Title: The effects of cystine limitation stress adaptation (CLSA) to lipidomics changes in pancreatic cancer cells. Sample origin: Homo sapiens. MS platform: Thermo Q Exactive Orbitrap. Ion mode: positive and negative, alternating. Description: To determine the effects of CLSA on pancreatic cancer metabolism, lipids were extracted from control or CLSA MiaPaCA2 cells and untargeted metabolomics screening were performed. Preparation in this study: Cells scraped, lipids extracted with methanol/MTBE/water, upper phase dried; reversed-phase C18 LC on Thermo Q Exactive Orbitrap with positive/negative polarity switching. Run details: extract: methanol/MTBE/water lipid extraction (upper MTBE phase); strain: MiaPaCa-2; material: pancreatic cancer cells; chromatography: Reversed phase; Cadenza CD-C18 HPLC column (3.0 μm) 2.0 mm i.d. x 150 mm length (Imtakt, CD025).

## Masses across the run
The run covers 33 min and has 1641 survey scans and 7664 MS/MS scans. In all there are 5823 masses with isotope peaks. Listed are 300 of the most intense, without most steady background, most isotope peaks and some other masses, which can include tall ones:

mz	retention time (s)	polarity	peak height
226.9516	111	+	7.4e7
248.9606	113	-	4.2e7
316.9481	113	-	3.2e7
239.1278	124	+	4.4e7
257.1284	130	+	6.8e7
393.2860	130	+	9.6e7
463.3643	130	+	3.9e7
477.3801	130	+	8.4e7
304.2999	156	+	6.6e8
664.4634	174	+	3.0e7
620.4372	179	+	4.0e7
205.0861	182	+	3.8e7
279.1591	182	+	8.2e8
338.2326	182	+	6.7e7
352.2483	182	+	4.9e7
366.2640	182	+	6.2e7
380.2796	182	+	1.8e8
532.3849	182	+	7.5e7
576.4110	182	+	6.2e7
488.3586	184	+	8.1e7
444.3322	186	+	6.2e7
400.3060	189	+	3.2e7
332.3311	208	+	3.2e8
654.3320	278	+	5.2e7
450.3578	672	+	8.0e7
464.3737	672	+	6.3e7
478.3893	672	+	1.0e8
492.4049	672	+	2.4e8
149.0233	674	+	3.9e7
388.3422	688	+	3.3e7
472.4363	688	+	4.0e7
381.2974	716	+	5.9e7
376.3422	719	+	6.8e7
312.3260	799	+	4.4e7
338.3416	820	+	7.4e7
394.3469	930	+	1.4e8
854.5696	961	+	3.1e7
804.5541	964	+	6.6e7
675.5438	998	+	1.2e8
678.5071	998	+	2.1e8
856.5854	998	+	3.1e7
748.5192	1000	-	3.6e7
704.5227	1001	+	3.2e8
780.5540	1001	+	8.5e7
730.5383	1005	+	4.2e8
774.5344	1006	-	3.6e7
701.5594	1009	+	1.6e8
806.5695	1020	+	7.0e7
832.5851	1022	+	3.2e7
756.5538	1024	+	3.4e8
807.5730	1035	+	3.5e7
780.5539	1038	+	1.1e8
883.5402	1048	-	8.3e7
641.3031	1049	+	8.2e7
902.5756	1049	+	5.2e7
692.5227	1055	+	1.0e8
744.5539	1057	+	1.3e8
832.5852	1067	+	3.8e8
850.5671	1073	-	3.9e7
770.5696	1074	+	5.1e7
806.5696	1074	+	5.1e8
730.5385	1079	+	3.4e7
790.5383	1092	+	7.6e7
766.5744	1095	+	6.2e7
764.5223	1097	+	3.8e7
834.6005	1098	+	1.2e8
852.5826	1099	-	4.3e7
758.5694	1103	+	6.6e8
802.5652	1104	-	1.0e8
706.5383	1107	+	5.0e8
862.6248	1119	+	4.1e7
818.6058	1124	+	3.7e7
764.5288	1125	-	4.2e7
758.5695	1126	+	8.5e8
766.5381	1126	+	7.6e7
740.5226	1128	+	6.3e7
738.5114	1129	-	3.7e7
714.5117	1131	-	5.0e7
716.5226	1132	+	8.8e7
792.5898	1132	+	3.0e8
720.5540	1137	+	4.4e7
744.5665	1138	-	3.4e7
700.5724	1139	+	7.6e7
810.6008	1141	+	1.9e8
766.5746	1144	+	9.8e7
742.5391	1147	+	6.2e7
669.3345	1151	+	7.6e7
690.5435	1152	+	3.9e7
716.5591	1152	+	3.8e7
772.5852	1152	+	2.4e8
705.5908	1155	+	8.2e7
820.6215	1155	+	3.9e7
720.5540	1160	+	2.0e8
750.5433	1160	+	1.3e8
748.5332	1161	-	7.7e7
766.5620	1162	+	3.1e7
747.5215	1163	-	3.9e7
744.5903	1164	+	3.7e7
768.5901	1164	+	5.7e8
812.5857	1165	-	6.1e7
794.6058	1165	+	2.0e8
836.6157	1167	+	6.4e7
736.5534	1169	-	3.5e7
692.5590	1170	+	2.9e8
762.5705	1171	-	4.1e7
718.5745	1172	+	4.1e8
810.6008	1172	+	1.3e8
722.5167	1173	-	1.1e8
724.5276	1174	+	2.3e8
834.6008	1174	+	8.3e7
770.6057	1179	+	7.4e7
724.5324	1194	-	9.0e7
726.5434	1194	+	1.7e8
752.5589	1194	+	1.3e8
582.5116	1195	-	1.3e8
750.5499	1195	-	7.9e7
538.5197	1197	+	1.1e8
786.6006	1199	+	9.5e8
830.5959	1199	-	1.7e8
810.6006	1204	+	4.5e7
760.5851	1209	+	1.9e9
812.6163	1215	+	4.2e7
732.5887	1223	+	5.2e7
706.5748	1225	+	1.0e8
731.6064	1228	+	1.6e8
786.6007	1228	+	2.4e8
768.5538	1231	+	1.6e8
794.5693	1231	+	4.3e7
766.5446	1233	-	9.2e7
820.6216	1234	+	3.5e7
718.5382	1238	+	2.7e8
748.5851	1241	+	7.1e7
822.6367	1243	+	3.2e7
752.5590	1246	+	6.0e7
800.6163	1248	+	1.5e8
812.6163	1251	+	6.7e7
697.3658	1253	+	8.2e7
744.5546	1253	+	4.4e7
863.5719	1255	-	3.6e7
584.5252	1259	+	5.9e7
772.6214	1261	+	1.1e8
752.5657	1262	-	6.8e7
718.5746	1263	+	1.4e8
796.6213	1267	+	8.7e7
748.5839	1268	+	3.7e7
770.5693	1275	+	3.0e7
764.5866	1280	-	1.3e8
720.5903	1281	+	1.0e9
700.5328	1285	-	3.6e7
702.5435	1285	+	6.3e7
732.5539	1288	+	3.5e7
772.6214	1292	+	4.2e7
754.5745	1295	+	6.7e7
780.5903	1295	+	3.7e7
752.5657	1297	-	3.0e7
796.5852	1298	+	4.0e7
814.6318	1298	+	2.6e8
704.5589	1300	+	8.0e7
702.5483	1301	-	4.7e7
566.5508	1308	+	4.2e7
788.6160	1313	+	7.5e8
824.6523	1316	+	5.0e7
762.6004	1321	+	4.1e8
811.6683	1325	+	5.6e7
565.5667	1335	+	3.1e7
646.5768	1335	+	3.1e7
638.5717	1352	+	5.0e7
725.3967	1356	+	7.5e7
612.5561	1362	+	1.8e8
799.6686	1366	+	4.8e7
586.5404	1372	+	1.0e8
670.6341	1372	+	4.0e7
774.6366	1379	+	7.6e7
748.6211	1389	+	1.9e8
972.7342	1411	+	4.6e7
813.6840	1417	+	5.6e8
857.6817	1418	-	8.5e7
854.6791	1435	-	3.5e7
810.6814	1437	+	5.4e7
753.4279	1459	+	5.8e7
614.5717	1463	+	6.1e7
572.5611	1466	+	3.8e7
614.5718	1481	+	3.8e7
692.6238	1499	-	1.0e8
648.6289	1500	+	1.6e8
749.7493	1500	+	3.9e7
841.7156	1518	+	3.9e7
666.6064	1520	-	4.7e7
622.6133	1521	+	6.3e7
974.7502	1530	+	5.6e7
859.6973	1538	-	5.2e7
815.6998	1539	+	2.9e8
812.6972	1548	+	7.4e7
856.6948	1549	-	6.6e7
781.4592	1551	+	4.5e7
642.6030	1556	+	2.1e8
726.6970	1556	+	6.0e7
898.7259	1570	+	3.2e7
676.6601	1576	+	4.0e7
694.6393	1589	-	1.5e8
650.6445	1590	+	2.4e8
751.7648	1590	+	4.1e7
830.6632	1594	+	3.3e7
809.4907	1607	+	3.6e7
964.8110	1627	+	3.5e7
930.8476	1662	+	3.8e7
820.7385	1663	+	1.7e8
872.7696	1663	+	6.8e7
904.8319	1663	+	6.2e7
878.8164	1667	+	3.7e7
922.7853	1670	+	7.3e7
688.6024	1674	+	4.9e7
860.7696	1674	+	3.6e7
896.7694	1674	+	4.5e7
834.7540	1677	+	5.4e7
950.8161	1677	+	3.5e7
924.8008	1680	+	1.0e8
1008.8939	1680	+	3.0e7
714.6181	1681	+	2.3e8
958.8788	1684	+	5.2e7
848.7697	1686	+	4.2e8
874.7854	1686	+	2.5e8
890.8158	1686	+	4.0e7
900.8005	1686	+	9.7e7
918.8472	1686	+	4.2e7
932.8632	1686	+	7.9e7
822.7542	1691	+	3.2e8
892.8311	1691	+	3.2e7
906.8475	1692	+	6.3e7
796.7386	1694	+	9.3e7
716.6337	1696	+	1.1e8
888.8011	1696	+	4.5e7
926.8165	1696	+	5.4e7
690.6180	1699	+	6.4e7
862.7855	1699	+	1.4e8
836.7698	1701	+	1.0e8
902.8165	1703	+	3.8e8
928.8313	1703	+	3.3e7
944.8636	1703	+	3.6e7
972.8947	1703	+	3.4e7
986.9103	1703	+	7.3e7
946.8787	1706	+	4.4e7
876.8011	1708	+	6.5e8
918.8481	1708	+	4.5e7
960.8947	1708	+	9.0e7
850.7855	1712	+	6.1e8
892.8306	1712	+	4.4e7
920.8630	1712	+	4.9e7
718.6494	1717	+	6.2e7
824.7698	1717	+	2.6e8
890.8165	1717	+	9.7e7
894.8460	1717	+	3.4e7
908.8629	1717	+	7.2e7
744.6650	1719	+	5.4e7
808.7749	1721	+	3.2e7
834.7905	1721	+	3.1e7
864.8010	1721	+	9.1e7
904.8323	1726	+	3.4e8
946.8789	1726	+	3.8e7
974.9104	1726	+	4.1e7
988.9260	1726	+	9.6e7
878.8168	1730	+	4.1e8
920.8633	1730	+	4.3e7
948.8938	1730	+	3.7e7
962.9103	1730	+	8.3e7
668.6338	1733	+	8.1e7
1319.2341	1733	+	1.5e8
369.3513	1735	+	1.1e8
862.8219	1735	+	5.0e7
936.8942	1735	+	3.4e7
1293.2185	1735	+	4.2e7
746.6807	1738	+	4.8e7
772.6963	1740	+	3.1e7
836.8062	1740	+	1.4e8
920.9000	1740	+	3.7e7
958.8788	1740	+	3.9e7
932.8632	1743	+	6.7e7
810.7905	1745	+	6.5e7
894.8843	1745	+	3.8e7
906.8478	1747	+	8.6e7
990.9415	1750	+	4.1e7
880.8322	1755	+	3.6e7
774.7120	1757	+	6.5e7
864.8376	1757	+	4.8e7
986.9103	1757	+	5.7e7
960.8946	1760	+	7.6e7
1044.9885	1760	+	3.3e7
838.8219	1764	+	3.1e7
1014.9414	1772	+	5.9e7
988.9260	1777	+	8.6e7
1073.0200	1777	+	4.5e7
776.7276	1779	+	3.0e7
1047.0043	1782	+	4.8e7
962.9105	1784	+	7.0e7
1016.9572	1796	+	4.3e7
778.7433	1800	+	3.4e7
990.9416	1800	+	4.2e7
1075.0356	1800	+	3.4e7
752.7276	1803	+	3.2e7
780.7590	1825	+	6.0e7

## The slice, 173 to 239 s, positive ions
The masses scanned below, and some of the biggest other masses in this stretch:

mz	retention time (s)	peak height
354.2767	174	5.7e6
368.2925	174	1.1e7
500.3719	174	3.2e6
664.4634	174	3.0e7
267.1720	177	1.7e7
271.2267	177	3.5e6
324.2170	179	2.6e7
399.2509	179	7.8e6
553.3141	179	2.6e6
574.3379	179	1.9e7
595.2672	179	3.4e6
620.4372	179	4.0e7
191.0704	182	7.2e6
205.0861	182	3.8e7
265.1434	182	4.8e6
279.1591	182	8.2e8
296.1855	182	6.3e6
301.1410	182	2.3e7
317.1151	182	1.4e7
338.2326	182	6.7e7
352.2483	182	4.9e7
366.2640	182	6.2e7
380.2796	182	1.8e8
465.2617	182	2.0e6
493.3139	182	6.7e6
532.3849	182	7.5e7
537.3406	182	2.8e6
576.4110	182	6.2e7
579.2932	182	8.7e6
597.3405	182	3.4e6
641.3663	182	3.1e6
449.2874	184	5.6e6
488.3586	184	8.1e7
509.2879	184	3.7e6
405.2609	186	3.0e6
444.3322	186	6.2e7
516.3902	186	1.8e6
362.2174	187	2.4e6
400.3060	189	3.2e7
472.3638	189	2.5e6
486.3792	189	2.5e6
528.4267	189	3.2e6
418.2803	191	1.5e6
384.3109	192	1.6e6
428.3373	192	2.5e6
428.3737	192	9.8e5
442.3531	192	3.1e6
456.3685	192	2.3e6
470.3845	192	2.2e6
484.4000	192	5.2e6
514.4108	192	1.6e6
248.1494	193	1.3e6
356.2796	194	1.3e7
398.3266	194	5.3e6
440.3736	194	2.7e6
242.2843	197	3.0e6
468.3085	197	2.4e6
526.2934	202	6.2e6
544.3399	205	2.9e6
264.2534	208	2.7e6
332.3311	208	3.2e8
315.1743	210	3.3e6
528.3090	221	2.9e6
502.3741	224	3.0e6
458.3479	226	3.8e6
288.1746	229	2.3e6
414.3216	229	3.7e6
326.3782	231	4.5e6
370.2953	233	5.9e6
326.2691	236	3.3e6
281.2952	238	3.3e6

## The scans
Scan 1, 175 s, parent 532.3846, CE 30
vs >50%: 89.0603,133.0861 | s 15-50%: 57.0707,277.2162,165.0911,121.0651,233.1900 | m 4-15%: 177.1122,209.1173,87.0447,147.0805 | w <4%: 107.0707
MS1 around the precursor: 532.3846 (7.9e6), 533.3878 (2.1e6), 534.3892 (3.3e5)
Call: [M+NH4]+ of C28H50O8, probably CC(C)(C)CC(C)(C)c1ccc(OCCOCCOCCOCCOCCOCCOCCO)cc1. Likely class: Benzene and substituted derivatives.
Peak formulas, by exact mass: 277.2162 C18H29O2+ | 233.1900 C16H25O+ | 209.1173 C12H17O3+ | 165.0911 C10H13O2+ | 147.0805 C10H11O+ | 121.0651 C8H9O+ | 87.0447 C4H7O2+ | 57.0707 C4H9+
Candidates for C28H50O8 [M+NH4]+, with the chance of each: CC(C)(C)CC(C)(C)c1ccc(OCCOCCOCCOCCOCCOCCOCCO)cc1, p=0.78 | not listed, p=0.22

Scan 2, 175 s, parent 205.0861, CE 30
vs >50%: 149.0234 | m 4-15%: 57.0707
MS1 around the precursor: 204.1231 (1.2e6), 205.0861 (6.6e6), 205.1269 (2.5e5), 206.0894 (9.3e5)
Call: Composition C12H13O3+; not identified further. Possibly formed in the source.
Peak formulas, by exact mass: 149.0234 C8H5O3+ | 57.0707 C4H9+

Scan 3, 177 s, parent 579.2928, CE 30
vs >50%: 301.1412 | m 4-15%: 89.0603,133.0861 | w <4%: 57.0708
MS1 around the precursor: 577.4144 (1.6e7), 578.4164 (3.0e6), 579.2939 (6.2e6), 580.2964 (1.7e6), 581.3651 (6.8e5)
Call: Composition C32H44NaO8+; not identified further.
Peak formulas, by exact mass: 301.1412 C16H22NaO4+

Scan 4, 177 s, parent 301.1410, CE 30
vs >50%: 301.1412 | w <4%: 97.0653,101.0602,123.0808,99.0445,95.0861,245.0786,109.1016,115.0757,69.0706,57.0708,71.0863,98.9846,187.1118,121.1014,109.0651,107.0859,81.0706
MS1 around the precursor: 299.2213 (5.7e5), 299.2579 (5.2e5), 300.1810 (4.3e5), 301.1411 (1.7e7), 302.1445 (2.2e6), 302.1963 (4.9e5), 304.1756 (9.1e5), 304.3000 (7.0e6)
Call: Likely formula C16H22O4 ([M+Na]+, ion C16H22NaO4+).
Peak formulas, by exact mass: 301.1412 precursor | 245.0786 C12H14NaO4+ | 187.1118 C13H15O+ | 123.0808 C8H11O+ | 121.1014 C9H13+ | 115.0757 C6H11O2+ | 109.1016 C8H13+ | 109.0651 C7H9O+ | 107.0859 C8H11+ | 101.0602 C5H9O2+ | 99.0445 C5H7O2+ | 97.0653 C6H9O+ | 95.0861 C7H11+ | 81.0706 C6H9+ | 71.0863 C5H11+ | 69.0706 C5H9+ | 57.0708 C4H9+

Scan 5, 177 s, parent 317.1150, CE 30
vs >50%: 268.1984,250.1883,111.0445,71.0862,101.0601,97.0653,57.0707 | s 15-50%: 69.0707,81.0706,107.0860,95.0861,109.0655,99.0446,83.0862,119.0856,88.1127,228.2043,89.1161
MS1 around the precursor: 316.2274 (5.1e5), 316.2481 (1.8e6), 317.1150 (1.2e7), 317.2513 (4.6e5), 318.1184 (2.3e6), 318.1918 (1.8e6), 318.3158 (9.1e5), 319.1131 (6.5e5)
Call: Comes out with scan 4, and together they fit one molecule, C16H22O4, as [M+Na]+ there and [M+K]+ here. So this ion is probably C16H22KO4+.
Peak formulas, by exact mass: 119.0856 C9H11+ | 111.0445 C6H7O2+ | 109.0655 C7H9O+ | 107.0860 C8H11+ | 101.0601 C5H9O2+ | 99.0446 C5H7O2+ | 97.0653 C6H9O+ | 95.0861 C7H11+ | 83.0862 C6H11+ | 81.0706 C6H9+ | 71.0862 C5H11+ | 69.0707 C5H9+ | 57.0707 C4H9+

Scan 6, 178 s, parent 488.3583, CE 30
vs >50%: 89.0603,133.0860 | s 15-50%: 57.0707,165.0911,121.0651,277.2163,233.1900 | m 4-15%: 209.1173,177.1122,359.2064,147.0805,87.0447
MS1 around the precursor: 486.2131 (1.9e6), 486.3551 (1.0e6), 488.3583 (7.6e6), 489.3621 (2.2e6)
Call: [M+NH4]+ of C26H46O7, probably CC(C)(C)CC(C)(C)c1ccc(OCCOCCOCCOCCOCCOCCO)cc1. Likely class: Benzene and substituted derivatives.
Peak formulas, by exact mass: 359.2064 C18H31O7+ | 233.1900 C16H25O+ | 209.1173 C12H17O3+ | 165.0911 C10H13O2+ | 147.0805 C10H11O+ | 121.0651 C8H9O+ | 87.0447 C4H7O2+ | 57.0707 C4H9+
Candidates for C26H46O7 [M+NH4]+, with the chance of each: CC(C)(C)CC(C)(C)c1ccc(OCCOCCOCCOCCOCCOCCO)cc1, p=0.77 | not listed, p=0.23

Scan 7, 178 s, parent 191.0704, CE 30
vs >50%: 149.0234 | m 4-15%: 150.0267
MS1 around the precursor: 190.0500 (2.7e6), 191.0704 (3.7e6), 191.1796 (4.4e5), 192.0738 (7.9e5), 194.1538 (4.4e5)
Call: Tentative composition C11H11O3+.
Peak formulas, by exact mass: 149.0234 C8H5O3+
Candidates for C11H12O4 [M+H-H2O]+, with the chance of each: 2-propoxycarbonylbenzoic acid, CCCOC(=O)c1ccccc1C(=O)O, p=0.26 | not listed, p=0.74

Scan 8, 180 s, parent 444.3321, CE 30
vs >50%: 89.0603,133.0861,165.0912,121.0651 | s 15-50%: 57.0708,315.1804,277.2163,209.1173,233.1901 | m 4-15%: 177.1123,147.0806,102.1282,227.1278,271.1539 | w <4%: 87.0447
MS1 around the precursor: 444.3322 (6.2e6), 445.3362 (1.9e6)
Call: [M+NH4]+ of C24H42O6, probably CC(C)(C)CC(C)(C)c1ccc(OCCOCCOCCOCCOCCO)cc1. Likely class: Benzene and substituted derivatives.
Peak formulas, by exact mass: 315.1804 C16H27O6+ | 271.1539 C14H23O5+ | 233.1901 C16H25O+ | 227.1278 C12H19O4+ | 209.1173 C12H17O3+ | 165.0912 C10H13O2+ | 147.0806 C10H11O+ | 121.0651 C8H9O+ | 57.0708 C4H9+
Candidates for C24H42O6 [M+NH4]+, with the chance of each: CC(C)(C)CC(C)(C)c1ccc(OCCOCCOCCOCCOCCO)cc1, p=0.76 | not listed, p=0.24

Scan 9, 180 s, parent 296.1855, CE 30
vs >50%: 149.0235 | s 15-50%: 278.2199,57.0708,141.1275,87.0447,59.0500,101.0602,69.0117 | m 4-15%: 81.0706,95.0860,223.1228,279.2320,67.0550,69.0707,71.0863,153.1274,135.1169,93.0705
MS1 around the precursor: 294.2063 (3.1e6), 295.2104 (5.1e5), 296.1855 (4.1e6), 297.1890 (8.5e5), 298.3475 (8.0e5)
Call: Elutes with scan 4, and the two masses fit one molecule, C16H22O4, as [M+Na]+ there and [M+NH4]+ here. The ion is then C16H26NO4+.
Peak formulas, by exact mass: 153.1274 C10H17O+ | 149.0235 C8H5O3+ | 141.1275 C9H17O+ | 135.1169 C10H15+ | 101.0602 C5H9O2+ | 95.0860 C7H11+ | 93.0705 C7H9+ | 87.0447 C4H7O2+ | 81.0706 C6H9+ | 71.0863 C5H11+ | 69.0707 C5H9+ | 67.0550 C5H7+ | 59.0500 C3H7O+ | 57.0708 C4H9+
Candidates for C16H22O4 [M+NH4]+, with the chance of each: Dibutyl phthalate, CCCCOC(=O)c1ccccc1C(=O)OCCCC, p=0.08 | Octyl hydrogen phthalate, CCCCCCCCOC(=O)c1ccccc1C(=O)O, p=0.06 | MEHP, CCCCC(CC)COC(=O)c1ccccc1C(=O)O, p=0.05 | not listed, p=0.81

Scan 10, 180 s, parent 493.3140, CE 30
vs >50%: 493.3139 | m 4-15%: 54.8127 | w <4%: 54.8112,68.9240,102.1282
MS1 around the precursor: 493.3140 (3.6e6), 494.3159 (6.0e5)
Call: Appears at about the same time as scan 6, and the two masses fit one molecule, C26H46O7, as [M+NH4]+ there and [M+Na]+ here. That would make the ion C26H46NaO7+.

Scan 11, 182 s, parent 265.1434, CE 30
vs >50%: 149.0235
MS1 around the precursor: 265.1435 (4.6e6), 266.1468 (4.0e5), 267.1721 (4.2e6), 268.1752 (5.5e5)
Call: Likely formula C15H20O4 ([M+H]+, ion C15H21O4+). Likely class: Benzene and substituted derivatives.
Peak formulas, by exact mass: 149.0235 C8H5O3+
Candidates for C15H20O4 [M+H]+, with the chance of each: 2-heptoxycarbonylbenzoic acid, CCCCCCCOC(=O)c1ccccc1C(=O)O, p=0.20 | not listed, p=0.80

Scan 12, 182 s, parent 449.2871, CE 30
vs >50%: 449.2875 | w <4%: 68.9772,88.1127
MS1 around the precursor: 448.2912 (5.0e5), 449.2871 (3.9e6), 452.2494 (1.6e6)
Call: Appears at about the same time as scan 8, and the two masses fit one molecule, C24H42O6, as [M+NH4]+ there and [M+Na]+ here. That would make the ion C24H42NaO6+.

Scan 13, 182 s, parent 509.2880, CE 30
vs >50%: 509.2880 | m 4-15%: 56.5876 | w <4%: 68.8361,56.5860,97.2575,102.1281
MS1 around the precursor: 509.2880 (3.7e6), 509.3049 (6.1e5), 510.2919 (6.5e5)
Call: Comes out with scan 6, and the two masses fit one molecule, C26H46O7, as [M+NH4]+ there and [M+K]+ here. That would make the ion C26H46KO7+.

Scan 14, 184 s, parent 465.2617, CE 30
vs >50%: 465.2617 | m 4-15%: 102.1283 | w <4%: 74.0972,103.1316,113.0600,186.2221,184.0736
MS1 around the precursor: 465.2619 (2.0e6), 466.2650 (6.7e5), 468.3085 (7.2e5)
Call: Composition C24H42KO6+; not identified further. This ion alone may not settle the call.

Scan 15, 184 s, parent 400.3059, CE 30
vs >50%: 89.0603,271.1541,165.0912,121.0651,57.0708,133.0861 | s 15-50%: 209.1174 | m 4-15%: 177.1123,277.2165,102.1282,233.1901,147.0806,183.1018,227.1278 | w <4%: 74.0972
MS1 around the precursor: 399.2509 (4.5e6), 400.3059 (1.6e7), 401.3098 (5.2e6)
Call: Composition C22H42NO5+; not identified further. Likely class: Benzene and substituted derivatives.
Peak formulas, by exact mass: 271.1541 C14H23O5+ | 227.1278 C12H19O4+ | 209.1174 C12H17O3+ | 183.1018 C10H15O3+ | 165.0912 C10H13O2+ | 147.0806 C10H11O+ | 121.0651 C8H9O+ | 57.0708 C4H9+

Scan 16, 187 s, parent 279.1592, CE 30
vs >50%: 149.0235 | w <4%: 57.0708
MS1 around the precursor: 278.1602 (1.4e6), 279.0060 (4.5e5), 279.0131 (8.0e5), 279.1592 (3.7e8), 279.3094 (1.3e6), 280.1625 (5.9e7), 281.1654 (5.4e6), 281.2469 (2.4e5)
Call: Comes out with scan 4, and together they fit one molecule, C16H22O4, as [M+Na]+ there and [M+H]+ here. Tentatively Dibutyl phthalate, CCCCOC(=O)c1ccccc1C(=O)OCCCC or a related isomer (C16H22O4, [M+H]+). Likely class: Benzene and substituted derivatives.
Peak formulas, by exact mass: 149.0235 C8H5O3+
Candidates for C16H22O4 [M+H]+, with the chance of each: Dibutyl phthalate, CCCCOC(=O)c1ccccc1C(=O)OCCCC, p=0.41 | Diisobutyl phthalate, CC(C)COC(=O)c1ccccc1C(=O)OCC(C)C, p=0.11 | Octyl hydrogen phthalate, CCCCCCCCOC(=O)c1ccccc1C(=O)O, p=0.07 | MEHP, CCCCC(CC)COC(=O)c1ccccc1C(=O)O, p=0.04 | not listed, p=0.37

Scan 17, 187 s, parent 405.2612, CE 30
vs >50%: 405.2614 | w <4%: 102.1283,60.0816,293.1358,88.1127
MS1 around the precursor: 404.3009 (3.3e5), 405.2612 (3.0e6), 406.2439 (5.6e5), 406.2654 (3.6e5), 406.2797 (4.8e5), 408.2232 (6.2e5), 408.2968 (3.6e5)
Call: Composition C22H38NaO5+; not identified further. This ion alone may not settle the call.

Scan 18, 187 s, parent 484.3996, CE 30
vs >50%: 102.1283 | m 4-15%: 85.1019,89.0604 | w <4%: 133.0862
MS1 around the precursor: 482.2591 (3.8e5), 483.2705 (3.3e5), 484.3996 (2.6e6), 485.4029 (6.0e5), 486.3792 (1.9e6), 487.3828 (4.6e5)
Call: Level 4: C28H53NO5 | [M+H]+.
Peak formulas, by exact mass: 102.1283 C6H16N+ | 85.1019 C6H13+

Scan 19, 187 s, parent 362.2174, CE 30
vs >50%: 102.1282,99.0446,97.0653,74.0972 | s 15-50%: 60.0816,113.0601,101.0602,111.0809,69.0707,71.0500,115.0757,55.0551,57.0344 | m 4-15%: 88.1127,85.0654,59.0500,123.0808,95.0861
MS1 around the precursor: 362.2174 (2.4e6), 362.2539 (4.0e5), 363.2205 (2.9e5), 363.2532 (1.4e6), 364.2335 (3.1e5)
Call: Tentative composition C17H32NO7+.
Peak formulas, by exact mass: 123.0808 C8H11O+ | 115.0757 C6H11O2+ | 113.0601 C6H9O2+ | 111.0809 C7H11O+ | 101.0602 C5H9O2+ | 99.0446 C5H7O2+ | 97.0653 C6H9O+ | 95.0861 C7H11+ | 85.0654 C5H9O+ | 71.0500 C4H7O+ | 69.0707 C5H9+ | 59.0500 C3H7O+ | 57.0344 C3H5O+ | 55.0551 C4H7+

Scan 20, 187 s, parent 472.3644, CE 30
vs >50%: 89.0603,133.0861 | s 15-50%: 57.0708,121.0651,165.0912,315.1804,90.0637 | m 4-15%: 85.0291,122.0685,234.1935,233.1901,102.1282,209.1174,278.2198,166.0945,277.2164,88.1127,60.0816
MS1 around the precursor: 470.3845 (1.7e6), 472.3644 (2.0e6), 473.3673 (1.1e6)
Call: Likely formula C26H46O6 ([M+NH4]+, ion C26H50NO6+). Likely class: Benzene and substituted derivatives.
Peak formulas, by exact mass: 315.1804 C16H27O6+ | 233.1901 C16H25O+ | 209.1174 C12H17O3+ | 165.0912 C10H13O2+ | 121.0651 C8H9O+ | 85.0291 C4H5O2+ | 57.0708 C4H9+
Candidates for C26H46O6 [M+NH4]+, with the chance of each: CCOCCOCCOCCOCCOCCOc1ccc(C(C)(C)CC(C)(C)C)cc1, p=0.50 | not listed, p=0.50

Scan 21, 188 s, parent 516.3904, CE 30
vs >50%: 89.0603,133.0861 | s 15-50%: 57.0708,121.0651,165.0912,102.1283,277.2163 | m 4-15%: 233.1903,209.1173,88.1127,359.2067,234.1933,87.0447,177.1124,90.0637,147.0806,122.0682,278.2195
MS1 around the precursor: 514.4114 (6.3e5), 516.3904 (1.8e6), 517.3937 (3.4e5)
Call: Likely formula C28H50O7 ([M+NH4]+, ion C28H54NO7+). Likely class: Benzene and substituted derivatives.
Peak formulas, by exact mass: 359.2067 C18H31O7+ | 277.2163 C18H29O2+ | 233.1903 C16H25O+ | 209.1173 C12H17O3+ | 165.0912 C10H13O2+ | 147.0806 C10H11O+ | 121.0651 C8H9O+ | 87.0447 C4H7O2+ | 57.0708 C4H9+
Candidates for C28H50O7 [M+NH4]+, with the chance of each: CCOCCOCCOCCOCCOCCOCCOc1ccc(C(C)(C)CC(C)(C)C)cc1 (in silico), p=0.16 | not listed, p=0.84

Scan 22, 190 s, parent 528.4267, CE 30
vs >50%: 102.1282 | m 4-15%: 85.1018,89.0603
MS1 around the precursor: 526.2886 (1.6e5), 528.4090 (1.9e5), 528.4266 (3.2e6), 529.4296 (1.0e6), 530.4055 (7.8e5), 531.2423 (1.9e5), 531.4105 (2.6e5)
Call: Formula only (level 4): ion C30H58NO6+; adduct uncertain.
Peak formulas, by exact mass: 85.1018 C6H13+

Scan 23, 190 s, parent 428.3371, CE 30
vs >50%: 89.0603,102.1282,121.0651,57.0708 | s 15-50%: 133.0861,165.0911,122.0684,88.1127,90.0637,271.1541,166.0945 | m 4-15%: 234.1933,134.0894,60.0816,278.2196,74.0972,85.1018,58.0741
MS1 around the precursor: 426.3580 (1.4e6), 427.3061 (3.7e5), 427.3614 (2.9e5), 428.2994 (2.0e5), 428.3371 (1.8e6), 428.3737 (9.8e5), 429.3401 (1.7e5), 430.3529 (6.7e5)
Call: Composition C24H46NO5+; not identified further. Likely class: Benzene and substituted derivatives.
Peak formulas, by exact mass: 271.1541 C14H23O5+ | 165.0911 C10H13O2+ | 121.0651 C8H9O+ | 85.1018 C6H13+ | 57.0708 C4H9+

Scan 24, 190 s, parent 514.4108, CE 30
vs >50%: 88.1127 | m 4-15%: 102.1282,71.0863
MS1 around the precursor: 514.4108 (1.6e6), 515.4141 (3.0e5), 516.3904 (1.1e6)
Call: Precursor ion composition C29H56NO6+; no structure assigned.
Peak formulas, by exact mass: 102.1282 C6H16N+ | 88.1127 C5H14N+ | 71.0863 C5H11+

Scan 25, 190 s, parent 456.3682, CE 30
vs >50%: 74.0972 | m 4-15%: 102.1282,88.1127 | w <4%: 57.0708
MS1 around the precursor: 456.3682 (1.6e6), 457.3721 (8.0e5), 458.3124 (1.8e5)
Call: Tentative composition C26H50NO5+.
Peak formulas, by exact mass: 102.1282 C6H16N+ | 88.1127 C5H14N+ | 74.0972 C4H12N+

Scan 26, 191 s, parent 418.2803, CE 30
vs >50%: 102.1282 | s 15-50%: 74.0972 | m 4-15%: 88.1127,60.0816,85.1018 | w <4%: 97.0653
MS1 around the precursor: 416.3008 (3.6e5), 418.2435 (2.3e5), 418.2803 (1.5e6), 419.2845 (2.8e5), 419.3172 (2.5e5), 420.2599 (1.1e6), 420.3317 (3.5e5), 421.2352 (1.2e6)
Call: Candidate ion formulas, none certain: C21H40NO7+ 0.90. Under C21H40NO7+: peaks explained: 102.1282 C6H16N+, 88.1127 C5H14N+, 85.1018 C6H13+, 74.0972 C4H12N+, 60.0816 C3H10N+.

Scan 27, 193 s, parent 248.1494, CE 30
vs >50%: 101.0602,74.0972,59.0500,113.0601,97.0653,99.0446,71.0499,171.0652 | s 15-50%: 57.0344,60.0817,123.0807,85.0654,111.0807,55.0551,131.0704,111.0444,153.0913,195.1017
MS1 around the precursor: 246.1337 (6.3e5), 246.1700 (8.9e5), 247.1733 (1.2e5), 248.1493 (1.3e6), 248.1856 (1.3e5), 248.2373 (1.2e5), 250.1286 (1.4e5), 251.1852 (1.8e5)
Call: Tentative composition C11H22NO5+.
Peak formulas, by exact mass: 195.1017 C11H15O3+ | 171.0652 C8H11O4+ | 153.0913 C9H13O2+ | 131.0704 C6H11O3+ | 123.0807 C8H11O+ | 113.0601 C6H9O2+ | 111.0807 C7H11O+ | 111.0444 C6H7O2+ | 101.0602 C5H9O2+ | 99.0446 C5H7O2+ | 97.0653 C6H9O+ | 85.0654 C5H9O+ | 71.0499 C4H7O+ | 59.0500 C3H7O+ | 57.0344 C3H5O+ | 55.0551 C4H7+

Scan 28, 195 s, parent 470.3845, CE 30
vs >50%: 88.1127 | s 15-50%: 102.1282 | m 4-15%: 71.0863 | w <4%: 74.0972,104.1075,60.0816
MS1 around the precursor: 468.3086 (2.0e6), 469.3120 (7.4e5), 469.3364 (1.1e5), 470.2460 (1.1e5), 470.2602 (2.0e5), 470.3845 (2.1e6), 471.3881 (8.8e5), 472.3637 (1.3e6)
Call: Formula C27H51NO5 ([M+H]+), rings plus double bonds: 3. No structure assigned.
Peak formulas, by exact mass: 102.1282 C6H16N+ | 88.1127 C5H14N+ | 71.0863 C5H11+

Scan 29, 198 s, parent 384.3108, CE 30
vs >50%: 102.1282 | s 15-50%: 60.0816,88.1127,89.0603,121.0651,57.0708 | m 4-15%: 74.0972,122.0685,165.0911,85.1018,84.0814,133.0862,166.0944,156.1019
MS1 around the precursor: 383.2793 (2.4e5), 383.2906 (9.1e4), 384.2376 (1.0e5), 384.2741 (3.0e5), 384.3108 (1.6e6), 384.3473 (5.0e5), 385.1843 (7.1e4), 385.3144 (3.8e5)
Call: Tentative composition C22H42NO4+.
Peak formulas, by exact mass: 165.0911 C10H13O2+ | 156.1019 C8H14NO2+ | 121.0651 C8H9O+ | 102.1282 C6H16N+ | 88.1127 C5H14N+ | 85.1018 C6H13+ | 84.0814 C5H10N+ | 74.0972 C4H12N+ | 60.0816 C3H10N+ | 57.0708 C4H9+

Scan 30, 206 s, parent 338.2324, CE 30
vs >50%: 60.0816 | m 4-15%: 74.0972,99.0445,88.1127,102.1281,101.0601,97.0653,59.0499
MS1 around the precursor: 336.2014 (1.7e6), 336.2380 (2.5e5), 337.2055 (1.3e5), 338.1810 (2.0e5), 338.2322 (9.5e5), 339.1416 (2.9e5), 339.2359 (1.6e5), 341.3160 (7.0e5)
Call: Tentative composition C19H32NO4+.
Peak formulas, by exact mass: 102.1281 C6H16N+ | 101.0601 C5H9O2+ | 99.0445 C5H7O2+ | 97.0653 C6H9O+ | 88.1127 C5H14N+ | 74.0972 C4H12N+ | 60.0816 C3H10N+ | 59.0499 C3H7O+

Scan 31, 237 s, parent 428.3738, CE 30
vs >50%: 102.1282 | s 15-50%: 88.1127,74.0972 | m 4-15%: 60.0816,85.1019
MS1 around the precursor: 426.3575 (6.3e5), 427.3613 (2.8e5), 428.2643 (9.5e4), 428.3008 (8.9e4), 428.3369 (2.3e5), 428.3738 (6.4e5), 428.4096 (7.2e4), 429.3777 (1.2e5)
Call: Tentative composition C25H50NO4+.
Peak formulas, by exact mass: 85.1019 C6H13+

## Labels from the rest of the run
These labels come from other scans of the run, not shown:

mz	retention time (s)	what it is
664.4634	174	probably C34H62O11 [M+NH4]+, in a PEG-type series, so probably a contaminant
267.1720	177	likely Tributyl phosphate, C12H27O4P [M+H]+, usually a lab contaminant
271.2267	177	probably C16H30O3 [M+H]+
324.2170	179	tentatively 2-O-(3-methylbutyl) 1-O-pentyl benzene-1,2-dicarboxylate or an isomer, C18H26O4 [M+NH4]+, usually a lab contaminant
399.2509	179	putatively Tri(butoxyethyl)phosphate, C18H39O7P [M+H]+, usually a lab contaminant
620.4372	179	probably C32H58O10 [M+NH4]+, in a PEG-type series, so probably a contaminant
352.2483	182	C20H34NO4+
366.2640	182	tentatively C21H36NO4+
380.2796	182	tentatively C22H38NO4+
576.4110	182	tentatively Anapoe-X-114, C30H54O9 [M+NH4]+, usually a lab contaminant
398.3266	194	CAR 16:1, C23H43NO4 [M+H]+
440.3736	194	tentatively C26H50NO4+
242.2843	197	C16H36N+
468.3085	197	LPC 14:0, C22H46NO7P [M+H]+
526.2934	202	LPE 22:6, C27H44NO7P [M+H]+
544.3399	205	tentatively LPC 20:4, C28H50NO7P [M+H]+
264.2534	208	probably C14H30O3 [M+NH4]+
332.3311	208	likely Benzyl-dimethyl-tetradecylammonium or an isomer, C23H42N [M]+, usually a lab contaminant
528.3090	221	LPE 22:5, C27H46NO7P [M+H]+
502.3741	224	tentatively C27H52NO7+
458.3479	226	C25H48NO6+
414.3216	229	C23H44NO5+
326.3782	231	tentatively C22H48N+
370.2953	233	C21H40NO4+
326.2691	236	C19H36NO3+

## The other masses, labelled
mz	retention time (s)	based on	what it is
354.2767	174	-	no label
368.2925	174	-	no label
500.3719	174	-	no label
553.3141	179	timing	probably [M+K]+ of the molecule that gives 532.3849 (C28H50O8), usually a lab contaminant
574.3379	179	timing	probably [2M+NH4]+ of the molecule that gives 279.1591 (tentatively Dibutyl phthalate or an isomer), usually a lab contaminant
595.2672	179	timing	probably [2M+K]+ of the molecule that gives 279.1591 (tentatively Dibutyl phthalate or an isomer), usually a lab contaminant
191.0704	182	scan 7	tentatively C11H11O3+
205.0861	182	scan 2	C12H13O3+
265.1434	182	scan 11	probably C15H20O4 [M+H]+
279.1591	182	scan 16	tentatively Dibutyl phthalate or an isomer, C16H22O4 [M+H]+, usually a lab contaminant
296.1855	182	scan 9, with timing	probably [M+NH4]+ of the molecule that gives 279.1591 (tentatively Dibutyl phthalate or an isomer), usually a lab contaminant
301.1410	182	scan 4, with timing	probably [M+Na]+ of the molecule that gives 279.1591 (tentatively Dibutyl phthalate or an isomer), usually a lab contaminant
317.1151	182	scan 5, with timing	probably [M+K]+ of the molecule that gives 279.1591 (tentatively Dibutyl phthalate or an isomer), usually a lab contaminant
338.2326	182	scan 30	tentatively C19H32NO4+
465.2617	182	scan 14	probably C24H42KO6+
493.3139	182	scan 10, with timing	probably [M+Na]+ of the molecule that gives 488.3586 (C26H46O7), usually a lab contaminant
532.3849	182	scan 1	likely CC(C)(C)CC(C)(C)c1ccc(OCCOCCOCCOCCOCCOCCOCCO)cc1, C28H50O8 [M+NH4]+, usually a lab contaminant
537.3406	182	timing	probably [M+Na]+ of the molecule that gives 532.3849 (C28H50O8), usually a lab contaminant
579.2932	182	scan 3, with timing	probably [2M+Na]+ of the molecule that gives 279.1591 (tentatively Dibutyl phthalate or an isomer), usually a lab contaminant
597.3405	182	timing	probably [M+K]+ of the molecule that gives 576.4110 (tentatively Anapoe-X-114), usually a lab contaminant
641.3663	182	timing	probably [M+K]+ of the molecule that gives 620.4372 (C32H58O10), in a PEG-type series, so probably a contaminant
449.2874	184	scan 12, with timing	probably [M+Na]+ of the molecule that gives 444.3322 (likely CC(C)(C)CC(C)(C)c1ccc(OCCOCCOCCOCCOCCO)cc1), usually a lab contaminant
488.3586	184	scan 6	likely CC(C)(C)CC(C)(C)c1ccc(OCCOCCOCCOCCOCCOCCO)cc1, C26H46O7 [M+NH4]+, usually a lab contaminant
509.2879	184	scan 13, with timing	probably [M+K]+ of the molecule that gives 488.3586 (C26H46O7), usually a lab contaminant
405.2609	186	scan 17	probably C22H38NaO5+
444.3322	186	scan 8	likely CC(C)(C)CC(C)(C)c1ccc(OCCOCCOCCOCCOCCO)cc1, C24H42O6 [M+NH4]+, usually a lab contaminant
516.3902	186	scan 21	probably C28H50O7 [M+NH4]+
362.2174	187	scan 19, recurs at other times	tentatively C17H32NO7+ (perhaps background, or a peak's tail)
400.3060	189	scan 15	C22H42NO5+, in a PEG-type series, so probably a contaminant
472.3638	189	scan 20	probably C26H46O6 [M+NH4]+
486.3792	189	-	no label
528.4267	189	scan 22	C30H58NO6+
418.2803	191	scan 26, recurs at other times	no label (perhaps background, or a peak's tail)
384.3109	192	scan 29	tentatively C22H42NO4+
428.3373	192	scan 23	C24H46NO5+
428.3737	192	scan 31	tentatively C25H50NO4+
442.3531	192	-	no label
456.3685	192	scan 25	tentatively C26H50NO5+
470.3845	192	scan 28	probably C27H51NO5 [M+H]+
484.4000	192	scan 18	probably C28H53NO5 [M+H]+
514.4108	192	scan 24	C29H56NO6+
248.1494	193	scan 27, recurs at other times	tentatively C11H22NO5+ (perhaps background, or a peak's tail)
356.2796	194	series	probably an ethoxylated polymer, in a series with steps of C2H4O
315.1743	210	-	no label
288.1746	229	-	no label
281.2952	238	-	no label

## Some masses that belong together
- At 179 s, 2 masses probably come from one molecule, C32H58O10, in a PEG-type series, so probably a contaminant: 620.4372 [M+NH4]+ and 641.3663 [M+K]+.
- At 182 s, 3 masses probably come from one molecule, likely CC(C)(C)CC(C)(C)c1ccc(OCCOCCOCCOCCOCCOCCOCCO)cc1 (C28H50O8), usually a lab contaminant: 532.3849 [M+NH4]+, 537.3406 [M+Na]+ and 553.3141 [M+K]+.
- At 182 s, 7 masses probably come from one molecule, tentatively Dibutyl phthalate or an isomer (C16H22O4), usually a lab contaminant: 279.1591 [M+H]+, 301.1410 [M+Na]+, 296.1855 [M+NH4]+, 317.1151 [M+K]+, 579.2932 [2M+Na]+, 574.3379 [2M+NH4]+ and 595.2672 [2M+K]+.
- At 182 s, 2 masses probably come from one molecule, tentatively Anapoe-X-114 (C30H54O9), usually a lab contaminant: 576.4110 [M+NH4]+ and 597.3405 [M+K]+.
- At 184 s, 3 masses probably come from one molecule, likely CC(C)(C)CC(C)(C)c1ccc(OCCOCCOCCOCCOCCOCCO)cc1 (C26H46O7), usually a lab contaminant: 488.3586 [M+NH4]+, 493.3139 [M+Na]+ and 509.2879 [M+K]+.
- At 186 s, 2 masses probably come from one molecule, likely CC(C)(C)CC(C)(C)c1ccc(OCCOCCOCCOCCOCCO)cc1 (C24H42O6), usually a lab contaminant: 444.3322 [M+NH4]+ and 449.2874 [M+Na]+.